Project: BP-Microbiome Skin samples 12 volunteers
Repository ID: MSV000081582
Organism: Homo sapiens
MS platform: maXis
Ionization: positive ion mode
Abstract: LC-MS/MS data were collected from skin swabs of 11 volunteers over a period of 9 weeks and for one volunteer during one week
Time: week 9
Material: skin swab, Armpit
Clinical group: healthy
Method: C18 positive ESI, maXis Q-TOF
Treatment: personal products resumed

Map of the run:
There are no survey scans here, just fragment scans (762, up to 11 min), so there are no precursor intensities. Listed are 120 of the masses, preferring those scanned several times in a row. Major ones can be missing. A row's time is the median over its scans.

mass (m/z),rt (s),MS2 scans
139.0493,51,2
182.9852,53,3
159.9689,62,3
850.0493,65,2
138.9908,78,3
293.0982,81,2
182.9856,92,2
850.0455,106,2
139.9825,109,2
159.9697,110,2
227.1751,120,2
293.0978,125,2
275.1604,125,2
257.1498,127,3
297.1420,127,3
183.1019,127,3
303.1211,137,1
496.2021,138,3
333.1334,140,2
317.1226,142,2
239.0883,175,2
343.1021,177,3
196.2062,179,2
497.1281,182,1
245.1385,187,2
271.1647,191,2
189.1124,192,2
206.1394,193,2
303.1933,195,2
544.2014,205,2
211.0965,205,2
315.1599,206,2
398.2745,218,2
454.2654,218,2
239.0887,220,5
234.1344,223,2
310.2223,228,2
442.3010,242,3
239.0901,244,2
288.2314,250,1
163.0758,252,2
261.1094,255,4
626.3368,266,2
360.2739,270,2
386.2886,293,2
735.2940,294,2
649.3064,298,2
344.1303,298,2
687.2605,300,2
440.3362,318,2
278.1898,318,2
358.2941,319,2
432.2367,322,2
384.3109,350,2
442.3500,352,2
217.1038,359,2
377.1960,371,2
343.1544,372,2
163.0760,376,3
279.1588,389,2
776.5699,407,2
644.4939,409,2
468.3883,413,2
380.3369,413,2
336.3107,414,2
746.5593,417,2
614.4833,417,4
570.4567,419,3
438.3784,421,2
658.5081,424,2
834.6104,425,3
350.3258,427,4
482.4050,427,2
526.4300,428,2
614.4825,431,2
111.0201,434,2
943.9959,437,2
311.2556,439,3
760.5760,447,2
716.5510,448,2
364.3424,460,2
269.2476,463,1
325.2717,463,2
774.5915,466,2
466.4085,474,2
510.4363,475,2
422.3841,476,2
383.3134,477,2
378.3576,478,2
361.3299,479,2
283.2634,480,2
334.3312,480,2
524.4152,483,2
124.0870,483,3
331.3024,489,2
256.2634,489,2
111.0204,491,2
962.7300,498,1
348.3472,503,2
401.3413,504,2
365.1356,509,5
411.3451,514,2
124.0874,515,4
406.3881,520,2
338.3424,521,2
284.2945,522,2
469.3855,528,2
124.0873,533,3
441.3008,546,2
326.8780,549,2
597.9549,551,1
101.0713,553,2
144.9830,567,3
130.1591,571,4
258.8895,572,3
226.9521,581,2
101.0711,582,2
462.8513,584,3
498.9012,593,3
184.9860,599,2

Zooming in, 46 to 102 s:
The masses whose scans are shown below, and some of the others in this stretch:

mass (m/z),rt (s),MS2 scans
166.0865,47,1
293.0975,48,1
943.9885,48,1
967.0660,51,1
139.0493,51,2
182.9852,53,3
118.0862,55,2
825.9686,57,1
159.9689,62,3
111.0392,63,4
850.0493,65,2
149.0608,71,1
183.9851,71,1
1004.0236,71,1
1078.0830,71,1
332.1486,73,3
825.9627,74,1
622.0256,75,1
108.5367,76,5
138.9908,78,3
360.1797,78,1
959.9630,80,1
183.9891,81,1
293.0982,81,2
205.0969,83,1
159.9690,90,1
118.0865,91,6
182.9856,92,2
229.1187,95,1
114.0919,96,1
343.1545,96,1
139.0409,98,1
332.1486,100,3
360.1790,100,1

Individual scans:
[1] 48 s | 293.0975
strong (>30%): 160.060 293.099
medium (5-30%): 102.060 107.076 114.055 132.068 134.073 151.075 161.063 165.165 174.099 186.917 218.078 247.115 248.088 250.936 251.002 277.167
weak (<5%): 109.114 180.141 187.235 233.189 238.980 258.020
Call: Likely EDTA, O=C(O)CN(CCN(CC(=O)O)CC(=O)O)CC(=O)O (C10H16N2O8, [M+H]+). Class: Carboxylic acids and derivatives.
Peaks:
293.099: C10H17N2O8+ precursor
160.060: C6H10NO4+ (*CCN(CC(=O)O)CC(=O)O)
151.075: C9H11O2+
114.055: C5H8NO2+
Candidates for C10H16N2O8 [M+H]+, with the chance of each:
EDTA, O=C(O)CN(CCN(CC(=O)O)CC(=O)O)CC(=O)O (0.84)
C=COON(CCN(CC(=O)O)CC(=O)O)OOC=C (0.03)
something else (0.13)

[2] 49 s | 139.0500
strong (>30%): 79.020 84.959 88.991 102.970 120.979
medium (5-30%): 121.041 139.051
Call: Ion formula C6H7N2O2+; adduct and structure open. This scan alone may not settle the call. Much of the strong signal is not assigned to this ion.

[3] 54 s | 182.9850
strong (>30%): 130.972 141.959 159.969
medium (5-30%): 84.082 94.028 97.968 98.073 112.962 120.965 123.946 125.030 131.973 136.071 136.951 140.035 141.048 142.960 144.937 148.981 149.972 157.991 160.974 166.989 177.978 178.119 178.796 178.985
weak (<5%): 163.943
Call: Reads as inorganic or metal-containing ion. This scan alone may not settle the call.

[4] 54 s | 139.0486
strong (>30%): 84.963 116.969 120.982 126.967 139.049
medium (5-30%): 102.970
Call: Reads as inorganic or metal-containing ion. This scan alone may not settle the call.

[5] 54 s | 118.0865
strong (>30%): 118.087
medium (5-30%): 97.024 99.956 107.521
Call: Tentative composition C5H12NO2+. This scan alone may not settle the call.

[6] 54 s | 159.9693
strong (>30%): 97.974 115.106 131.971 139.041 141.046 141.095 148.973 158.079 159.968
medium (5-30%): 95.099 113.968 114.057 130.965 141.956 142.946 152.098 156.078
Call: Tentative composition C4H2NO4S+. This scan alone may not settle the call. Much of the strong signal is not assigned to this ion.

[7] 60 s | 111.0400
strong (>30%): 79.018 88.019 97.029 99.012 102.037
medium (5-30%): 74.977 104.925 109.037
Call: No confident match or formula.

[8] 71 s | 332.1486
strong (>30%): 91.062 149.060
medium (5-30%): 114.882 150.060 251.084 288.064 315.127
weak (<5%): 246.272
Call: Tentative composition C18H22NO5+.
Peaks:
149.060: C9H9O2+

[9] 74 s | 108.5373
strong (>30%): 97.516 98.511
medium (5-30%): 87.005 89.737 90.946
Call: Reads as inorganic or metal-containing ion. This scan alone may not settle the call.

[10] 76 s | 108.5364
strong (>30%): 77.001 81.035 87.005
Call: Reads as inorganic or metal-containing ion. This scan alone may not settle the call.

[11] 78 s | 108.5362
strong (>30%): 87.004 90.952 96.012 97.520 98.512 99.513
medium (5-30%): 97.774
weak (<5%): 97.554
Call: Reads as inorganic or metal-containing ion. This scan alone may not settle the call.

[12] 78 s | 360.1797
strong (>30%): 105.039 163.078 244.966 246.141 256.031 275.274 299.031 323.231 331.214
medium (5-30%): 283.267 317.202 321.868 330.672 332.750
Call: Tentative composition C20H26NO5+. This scan alone may not settle the call. Much of the strong signal is not assigned to this ion.

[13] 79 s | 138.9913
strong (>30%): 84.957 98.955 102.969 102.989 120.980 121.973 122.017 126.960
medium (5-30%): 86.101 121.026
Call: Reads as inorganic or metal-containing ion. This scan alone may not settle the call.

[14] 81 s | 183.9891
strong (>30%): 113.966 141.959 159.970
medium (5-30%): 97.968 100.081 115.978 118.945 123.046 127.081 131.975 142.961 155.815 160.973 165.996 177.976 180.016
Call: Reads as inorganic or metal-containing ion.

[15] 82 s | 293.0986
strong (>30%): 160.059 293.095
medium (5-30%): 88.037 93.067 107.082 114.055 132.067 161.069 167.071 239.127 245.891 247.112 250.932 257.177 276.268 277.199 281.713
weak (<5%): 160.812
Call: Tentatively EDTA, O=C(O)CN(CCN(CC(=O)O)CC(=O)O)CC(=O)O (C10H16N2O8, [M+H]+). Class: Carboxylic acids and derivatives.
Peaks:
293.095: C10H17N2O8+ precursor
167.071: C9H11O3+
161.069: C9H9N2O+
160.059: C6H10NO4+
114.055: C5H8NO2+
107.082: C3H11N2O2+
93.067: C2H9N2O2+
Candidates for C10H16N2O8 [M+H]+, with the chance of each:
EDTA, O=C(O)CN(CCN(CC(=O)O)CC(=O)O)CC(=O)O (0.56)
EDDS, O=C(O)CC(NCCNC(CC(=O)O)C(=O)O)C(=O)O (0.05)
something else (0.39)

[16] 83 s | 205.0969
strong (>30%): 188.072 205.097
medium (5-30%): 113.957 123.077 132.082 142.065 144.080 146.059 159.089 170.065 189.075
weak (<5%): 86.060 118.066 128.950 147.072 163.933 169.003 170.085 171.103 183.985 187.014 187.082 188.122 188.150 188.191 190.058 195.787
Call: Likely Tryptophan, NC(Cc1c[nH]c2ccccc12)C(=O)O (C11H12N2O2, [M+H]+). Class: Indoles and derivatives. This scan alone may not settle the call.
Peaks:
205.097: C11H13N2O2+ precursor
188.072: C11H10NO2+ loss of NH3
146.059: C9H8NO+ loss of C2H5NO
144.080: C10H10N+ loss of CH3NO2
142.065: C10H8N+ loss of CH5NO2
132.082: C9H10N+ (*Cc1c[nH]c2ccccc12)
Candidates for C11H12N2O2 [M+H]+, with the chance of each:
Tryptophan, NC(Cc1c[nH]c2ccccc12)C(=O)O (0.72)
something else (0.28)

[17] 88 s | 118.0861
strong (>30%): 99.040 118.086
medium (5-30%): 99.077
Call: Tentative composition C5H12NO2+. This scan alone may not settle the call.

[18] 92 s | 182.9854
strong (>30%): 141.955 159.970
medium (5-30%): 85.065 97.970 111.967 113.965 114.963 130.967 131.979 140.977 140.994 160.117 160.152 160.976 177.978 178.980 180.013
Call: Reads as inorganic or metal-containing ion.

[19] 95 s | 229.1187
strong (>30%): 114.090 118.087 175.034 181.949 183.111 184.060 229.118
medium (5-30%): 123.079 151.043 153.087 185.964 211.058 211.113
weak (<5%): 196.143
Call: Tentative composition C10H17N2O4+.
Peaks:
229.118: C10H17N2O4+ precursor
184.060: C8H10NO4+ loss of C2H7N
183.111: C9H15N2O2+ loss of CH2O2
153.087: C4H13N2O4+ loss of C6H4
123.079: C8H11O+
118.087: C5H12NO2+
Candidates for C10H16N2O4 [M+H]+, with the chance of each:
Pyroglutamylvaline, CC(C)C(NC(=O)C1CCC(=O)N1)C(=O)O (0.27)
2-[(5-oxopyrrolidine-2-carbonyl)amino]pentanoic acid, CCCC(NC(=O)C1CCC(=O)N1)C(=O)O (0.04)
something else (0.69)

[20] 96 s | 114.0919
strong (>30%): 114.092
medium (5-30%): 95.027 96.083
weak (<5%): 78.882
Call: Tentative composition C6H12NO+.

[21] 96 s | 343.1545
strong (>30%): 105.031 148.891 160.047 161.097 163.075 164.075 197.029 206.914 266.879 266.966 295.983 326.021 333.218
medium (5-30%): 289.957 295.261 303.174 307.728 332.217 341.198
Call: Tentative composition C20H23O5+. This scan alone may not settle the call. Much of the strong signal is not assigned to this ion.

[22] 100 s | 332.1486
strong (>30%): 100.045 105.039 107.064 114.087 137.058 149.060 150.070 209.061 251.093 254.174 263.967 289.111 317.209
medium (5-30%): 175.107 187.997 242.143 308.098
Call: Ion formula C18H22NO5+; adduct and structure open. This scan alone may not settle the call. Much of the strong signal is not assigned to this ion.

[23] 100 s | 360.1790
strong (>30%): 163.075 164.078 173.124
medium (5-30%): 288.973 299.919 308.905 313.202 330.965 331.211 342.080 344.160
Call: Tentative composition C20H26NO5+. This scan alone may not settle the call. Much of the strong signal is not assigned to this ion.

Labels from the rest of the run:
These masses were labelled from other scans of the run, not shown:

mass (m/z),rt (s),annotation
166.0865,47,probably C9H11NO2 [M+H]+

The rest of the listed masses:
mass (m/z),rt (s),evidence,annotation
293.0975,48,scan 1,"likely EDTA, C10H16N2O8 [M+H]+, usually a lab contaminant"
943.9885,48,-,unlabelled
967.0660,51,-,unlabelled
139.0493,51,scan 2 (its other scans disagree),probably C6H7N2O2+ (the spectrum may be mixed)
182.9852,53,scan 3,probably an inorganic or metal-containing ion
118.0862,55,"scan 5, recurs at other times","tentatively C5H12NO2+ (perhaps background, or a peak's tail)"
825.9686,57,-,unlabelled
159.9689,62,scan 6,tentatively C4H2NO4S+ (the spectrum may be mixed)
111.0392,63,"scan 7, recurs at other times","unlabelled (perhaps background, or a peak's tail)"
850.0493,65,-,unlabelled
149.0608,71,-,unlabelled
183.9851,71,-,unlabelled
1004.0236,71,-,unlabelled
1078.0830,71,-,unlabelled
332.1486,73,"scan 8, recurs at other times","tentatively C18H22NO5+ (perhaps background, or a peak's tail)"
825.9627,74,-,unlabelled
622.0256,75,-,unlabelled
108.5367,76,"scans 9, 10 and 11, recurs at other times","probably an inorganic or metal-containing ion (perhaps background, or a peak's tail)"
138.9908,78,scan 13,probably an inorganic or metal-containing ion
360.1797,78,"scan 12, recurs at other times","tentatively C20H26NO5+ (the spectrum may be mixed) (perhaps background, or a peak's tail)"
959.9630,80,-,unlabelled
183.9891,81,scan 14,probably an inorganic or metal-containing ion
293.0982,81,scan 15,"tentatively EDTA, C10H16N2O8 [M+H]+, usually a lab contaminant"
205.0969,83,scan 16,"likely Tryptophan, C11H12N2O2 [M+H]+"
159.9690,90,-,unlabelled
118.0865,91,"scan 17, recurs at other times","tentatively C5H12NO2+ (perhaps background, or a peak's tail)"
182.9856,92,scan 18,probably an inorganic or metal-containing ion
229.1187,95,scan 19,tentatively C10H17N2O4+
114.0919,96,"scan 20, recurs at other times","tentatively C6H12NO+ (perhaps background, or a peak's tail)"
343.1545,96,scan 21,tentatively C20H23O5+ (the spectrum may be mixed)
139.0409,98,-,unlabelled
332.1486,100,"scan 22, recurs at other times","probably C18H22NO5+ (the spectrum may be mixed) (perhaps background, or a peak's tail)"
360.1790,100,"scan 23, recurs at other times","tentatively C20H26NO5+ (the spectrum may be mixed) (perhaps background, or a peak's tail)"